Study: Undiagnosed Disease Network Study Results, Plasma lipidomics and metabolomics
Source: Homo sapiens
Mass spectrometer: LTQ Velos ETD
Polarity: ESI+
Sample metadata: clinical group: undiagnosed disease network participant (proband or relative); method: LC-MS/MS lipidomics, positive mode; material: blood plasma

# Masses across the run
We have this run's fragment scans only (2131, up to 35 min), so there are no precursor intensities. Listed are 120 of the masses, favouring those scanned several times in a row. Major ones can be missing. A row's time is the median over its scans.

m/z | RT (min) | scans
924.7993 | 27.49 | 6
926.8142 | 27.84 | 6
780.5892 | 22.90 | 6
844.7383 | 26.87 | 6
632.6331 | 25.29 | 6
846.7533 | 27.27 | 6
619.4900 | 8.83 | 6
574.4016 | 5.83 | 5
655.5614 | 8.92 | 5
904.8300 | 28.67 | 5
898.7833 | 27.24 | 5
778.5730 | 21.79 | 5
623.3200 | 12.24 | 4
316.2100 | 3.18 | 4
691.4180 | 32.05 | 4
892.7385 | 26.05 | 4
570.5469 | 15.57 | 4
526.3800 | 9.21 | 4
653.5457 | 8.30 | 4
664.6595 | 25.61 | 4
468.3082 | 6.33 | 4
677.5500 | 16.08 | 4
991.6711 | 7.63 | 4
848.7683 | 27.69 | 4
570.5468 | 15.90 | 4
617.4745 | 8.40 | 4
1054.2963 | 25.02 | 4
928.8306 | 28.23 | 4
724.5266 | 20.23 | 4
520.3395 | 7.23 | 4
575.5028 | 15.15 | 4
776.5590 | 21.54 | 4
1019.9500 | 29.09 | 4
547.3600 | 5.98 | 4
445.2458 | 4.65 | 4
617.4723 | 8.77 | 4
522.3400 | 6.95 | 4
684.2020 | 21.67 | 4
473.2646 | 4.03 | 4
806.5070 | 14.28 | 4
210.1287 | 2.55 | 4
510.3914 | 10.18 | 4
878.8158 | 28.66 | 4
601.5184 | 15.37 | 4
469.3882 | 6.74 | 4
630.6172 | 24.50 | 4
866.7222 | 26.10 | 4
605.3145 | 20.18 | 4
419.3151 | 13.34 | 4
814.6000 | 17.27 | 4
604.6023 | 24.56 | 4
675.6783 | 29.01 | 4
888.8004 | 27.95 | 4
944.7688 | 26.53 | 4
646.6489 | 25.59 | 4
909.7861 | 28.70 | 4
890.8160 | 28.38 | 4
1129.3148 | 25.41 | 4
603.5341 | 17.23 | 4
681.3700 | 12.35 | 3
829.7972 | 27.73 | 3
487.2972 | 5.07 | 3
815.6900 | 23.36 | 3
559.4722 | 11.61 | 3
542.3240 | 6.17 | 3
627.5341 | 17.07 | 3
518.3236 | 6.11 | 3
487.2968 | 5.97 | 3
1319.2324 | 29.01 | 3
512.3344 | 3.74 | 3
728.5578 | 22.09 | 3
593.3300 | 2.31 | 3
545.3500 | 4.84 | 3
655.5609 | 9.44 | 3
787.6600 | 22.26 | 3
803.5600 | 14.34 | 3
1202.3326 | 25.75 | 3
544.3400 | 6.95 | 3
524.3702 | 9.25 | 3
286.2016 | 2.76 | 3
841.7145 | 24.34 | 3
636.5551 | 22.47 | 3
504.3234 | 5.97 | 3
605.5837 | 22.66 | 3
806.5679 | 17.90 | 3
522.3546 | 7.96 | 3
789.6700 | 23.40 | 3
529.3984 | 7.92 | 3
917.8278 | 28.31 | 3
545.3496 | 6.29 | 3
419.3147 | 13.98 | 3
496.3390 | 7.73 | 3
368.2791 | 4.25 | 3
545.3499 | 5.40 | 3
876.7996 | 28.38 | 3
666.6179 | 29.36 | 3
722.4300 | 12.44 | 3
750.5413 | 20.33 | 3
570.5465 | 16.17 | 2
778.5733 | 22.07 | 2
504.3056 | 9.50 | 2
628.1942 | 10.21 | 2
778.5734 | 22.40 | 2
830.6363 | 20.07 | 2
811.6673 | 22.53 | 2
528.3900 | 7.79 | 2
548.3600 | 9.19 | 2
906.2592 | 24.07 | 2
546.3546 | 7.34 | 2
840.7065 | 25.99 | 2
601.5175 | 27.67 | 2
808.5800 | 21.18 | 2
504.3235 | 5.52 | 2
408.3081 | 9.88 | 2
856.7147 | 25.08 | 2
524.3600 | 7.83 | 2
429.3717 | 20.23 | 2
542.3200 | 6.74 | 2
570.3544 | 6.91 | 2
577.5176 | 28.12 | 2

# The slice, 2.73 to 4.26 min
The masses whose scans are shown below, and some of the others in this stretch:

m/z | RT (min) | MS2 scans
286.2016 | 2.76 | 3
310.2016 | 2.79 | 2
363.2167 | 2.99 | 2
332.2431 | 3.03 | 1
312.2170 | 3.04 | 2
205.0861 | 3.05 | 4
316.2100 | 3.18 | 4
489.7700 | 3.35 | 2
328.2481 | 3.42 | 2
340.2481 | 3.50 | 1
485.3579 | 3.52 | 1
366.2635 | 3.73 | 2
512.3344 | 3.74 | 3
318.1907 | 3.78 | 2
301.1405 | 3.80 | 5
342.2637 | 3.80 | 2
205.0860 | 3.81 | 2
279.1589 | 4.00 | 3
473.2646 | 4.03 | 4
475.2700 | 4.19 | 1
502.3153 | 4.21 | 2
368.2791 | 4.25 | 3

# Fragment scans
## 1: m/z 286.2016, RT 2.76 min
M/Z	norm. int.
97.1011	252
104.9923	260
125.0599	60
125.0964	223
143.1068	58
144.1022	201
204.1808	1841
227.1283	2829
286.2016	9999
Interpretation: Losses from the precursor: C3H9N to 227.1283. By mass alone: 144.1022 C7H14NO2+, 125.0964 C8H13O+, 97.1011 C7H13+.

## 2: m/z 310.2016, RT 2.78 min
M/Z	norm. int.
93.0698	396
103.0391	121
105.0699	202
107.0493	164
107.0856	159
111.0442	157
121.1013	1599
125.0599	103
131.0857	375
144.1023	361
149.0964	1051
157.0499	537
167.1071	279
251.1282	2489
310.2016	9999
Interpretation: Ion formula probably C17H28NO4+. Estimated probability 0.75. Class: Fatty Acyls.
Peaks: 93.0698: C7H9+; 103.0391: C4H7O3+; 105.0699: C8H9+; 107.0493: C7H7O+; 107.0856: C8H11+; 111.0442: C6H7O2+ loss of C11H21NO2; 121.1013: C9H13+ loss of C8H15NO4; 125.0599: C7H9O2+ loss of C10H19NO2; 131.0857: C10H11+ loss of C7H17NO4; 144.1023: C7H14NO2+ loss of C10H14O2; 149.0964: C10H13O+ loss of C7H15NO3; 157.0499: C7H9O4+ loss of C10H19N; 167.1071: C10H15O2+ loss of C7H13NO2; 251.1282: C14H19O4+ loss of C3H9N; 310.2016: precursor

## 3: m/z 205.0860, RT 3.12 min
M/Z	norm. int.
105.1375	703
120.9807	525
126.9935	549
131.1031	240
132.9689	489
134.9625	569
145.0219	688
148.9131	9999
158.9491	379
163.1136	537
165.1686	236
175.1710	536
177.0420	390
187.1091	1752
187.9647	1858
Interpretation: Ion formula probably C12H13O3+. A better scan would help confirm this. Much of the strong signal is not assigned to this ion.

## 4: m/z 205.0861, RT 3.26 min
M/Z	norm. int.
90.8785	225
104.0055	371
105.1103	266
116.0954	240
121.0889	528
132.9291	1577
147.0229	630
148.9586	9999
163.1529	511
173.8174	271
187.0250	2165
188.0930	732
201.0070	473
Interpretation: Ion formula C12H13O3+; adduct and structure open. A better scan would help confirm this. Much of the strong signal is not assigned to this ion.

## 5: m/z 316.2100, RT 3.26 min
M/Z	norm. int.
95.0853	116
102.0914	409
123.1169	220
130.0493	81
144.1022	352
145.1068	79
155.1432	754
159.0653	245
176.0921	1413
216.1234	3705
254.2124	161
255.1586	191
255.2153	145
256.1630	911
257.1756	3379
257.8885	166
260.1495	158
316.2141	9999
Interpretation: By mass alone: 159.0653 C7H11O4+, 123.1169 C9H15+, 102.0914 C5H12NO+.

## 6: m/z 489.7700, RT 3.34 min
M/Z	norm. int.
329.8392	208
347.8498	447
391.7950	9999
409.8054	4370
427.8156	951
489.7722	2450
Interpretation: Likely inorganic or metal-containing ion. Estimated probability 0.80.

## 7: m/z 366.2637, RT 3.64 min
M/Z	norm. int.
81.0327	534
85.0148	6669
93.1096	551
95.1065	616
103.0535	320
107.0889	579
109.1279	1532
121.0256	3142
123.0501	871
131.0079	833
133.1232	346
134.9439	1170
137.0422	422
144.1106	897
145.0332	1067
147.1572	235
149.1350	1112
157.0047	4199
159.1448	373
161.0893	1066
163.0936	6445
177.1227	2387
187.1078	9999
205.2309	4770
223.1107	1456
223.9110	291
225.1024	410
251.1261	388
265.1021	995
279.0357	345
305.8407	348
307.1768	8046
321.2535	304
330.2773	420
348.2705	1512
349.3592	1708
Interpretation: Ion formula probably C21H36NO4+. Much of the strong signal is not assigned to this ion.

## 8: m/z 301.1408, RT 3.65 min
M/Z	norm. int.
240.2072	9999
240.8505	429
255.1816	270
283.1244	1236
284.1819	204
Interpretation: Ion formula probably C16H22NaO4+. A better scan would help confirm this. Much of the strong signal is not assigned to this ion.

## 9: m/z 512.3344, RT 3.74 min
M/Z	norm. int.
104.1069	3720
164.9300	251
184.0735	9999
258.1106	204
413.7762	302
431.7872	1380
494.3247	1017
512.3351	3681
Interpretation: A weak lead: LPC 16:0;O, C24H50NO8P, [M+H]+. Estimated probability 0.99.
Peaks: 104.1069: C5H14NO+; 184.0735: C5H15NO4P+; 494.3247: C24H49NO7P+ loss of H2O; 512.3351: precursor

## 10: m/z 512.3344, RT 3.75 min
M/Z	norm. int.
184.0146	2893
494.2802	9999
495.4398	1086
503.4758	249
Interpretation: Ion formula C24H51NO8P+; adduct and structure open. A better scan would help confirm this. Much of the strong signal is not assigned to this ion.

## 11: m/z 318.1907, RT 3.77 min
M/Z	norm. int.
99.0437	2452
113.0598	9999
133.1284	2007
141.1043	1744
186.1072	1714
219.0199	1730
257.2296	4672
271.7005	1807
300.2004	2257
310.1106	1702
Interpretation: Ion formula probably C15H28NO6+.

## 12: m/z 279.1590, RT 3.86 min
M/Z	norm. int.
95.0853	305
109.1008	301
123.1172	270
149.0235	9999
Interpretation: [M+H]+ of C16H22O4; a weak lead is Dibutyl phthalate, CCCCOC(=O)c1ccccc1C(=O)OCCCC or something close to it. Estimated probability 0.52. Class: Benzene and substituted derivatives.
Peaks: 149.0235: C8H5O3+ loss of C8H18O

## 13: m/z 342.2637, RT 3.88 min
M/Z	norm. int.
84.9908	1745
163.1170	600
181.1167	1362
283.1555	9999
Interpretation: Ion formula probably C19H36NO4+. A better scan would help confirm this. Much of the strong signal is not assigned to this ion.

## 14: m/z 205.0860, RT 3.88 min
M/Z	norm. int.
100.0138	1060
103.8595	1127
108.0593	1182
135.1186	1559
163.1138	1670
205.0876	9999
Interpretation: Ion formula probably C12H13O3+. A better scan would help confirm this.

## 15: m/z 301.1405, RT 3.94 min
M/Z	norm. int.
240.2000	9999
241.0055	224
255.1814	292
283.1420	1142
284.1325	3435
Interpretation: Ion formula C16H22NaO4+; adduct and structure open. This ion alone may not settle the call. Much of the strong signal is not assigned to this ion.

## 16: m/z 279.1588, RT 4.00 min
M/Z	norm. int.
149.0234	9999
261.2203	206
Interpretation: [M+H]+ of C16H22O4; a weak lead is Dibutyl phthalate, CCCCOC(=O)c1ccccc1C(=O)OCCCC or something close to it. Estimated probability 0.52. Class: Benzene and substituted derivatives.
Peaks: 149.0234: C8H5O3+ loss of C8H18O

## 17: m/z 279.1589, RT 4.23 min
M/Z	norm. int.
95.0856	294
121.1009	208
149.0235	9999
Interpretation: [M+H]+ of C16H22O4; a weak lead is Dibutyl phthalate, CCCCOC(=O)c1ccccc1C(=O)OCCCC or something close to it. Estimated probability 0.52. Class: Benzene and substituted derivatives.
Peaks: 149.0235: C8H5O3+ loss of C8H18O

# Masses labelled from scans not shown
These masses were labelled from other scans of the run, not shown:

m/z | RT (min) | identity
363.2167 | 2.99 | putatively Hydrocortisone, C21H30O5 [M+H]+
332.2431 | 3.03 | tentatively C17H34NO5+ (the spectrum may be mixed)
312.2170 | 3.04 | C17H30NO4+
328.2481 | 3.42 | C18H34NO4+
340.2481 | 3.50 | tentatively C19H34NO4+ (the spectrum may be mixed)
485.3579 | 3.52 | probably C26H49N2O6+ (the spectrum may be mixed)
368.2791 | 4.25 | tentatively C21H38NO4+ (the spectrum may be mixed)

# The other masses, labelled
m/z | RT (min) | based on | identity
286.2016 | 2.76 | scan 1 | no label
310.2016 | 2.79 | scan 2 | tentatively C17H28NO4+
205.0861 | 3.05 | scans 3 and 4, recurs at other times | tentatively C12H13O3+ (the spectrum may be mixed) (perhaps background, or a peak's tail)
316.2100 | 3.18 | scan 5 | no label
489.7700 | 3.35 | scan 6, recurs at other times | probably an inorganic or metal-containing ion (perhaps background, or a peak's tail)
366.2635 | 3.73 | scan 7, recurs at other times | tentatively C21H36NO4+ (the spectrum may be mixed) (perhaps background, or a peak's tail)
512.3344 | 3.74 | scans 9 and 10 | tentatively LPC 16:0;O, C24H50NO8P [M+H]+
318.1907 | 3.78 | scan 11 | tentatively C15H28NO6+
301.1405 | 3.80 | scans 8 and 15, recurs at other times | tentatively C16H22NaO4+ (the spectrum may be mixed) (perhaps background, or a peak's tail)
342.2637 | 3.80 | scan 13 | tentatively C19H36NO4+ (the spectrum may be mixed)
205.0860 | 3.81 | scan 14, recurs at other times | tentatively C12H13O3+ (perhaps background, or a peak's tail)
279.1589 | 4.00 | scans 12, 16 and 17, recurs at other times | tentatively Dibutyl phthalate or an isomer, C16H22O4 [M+H]+, usually a lab contaminant (perhaps background, or a peak's tail)
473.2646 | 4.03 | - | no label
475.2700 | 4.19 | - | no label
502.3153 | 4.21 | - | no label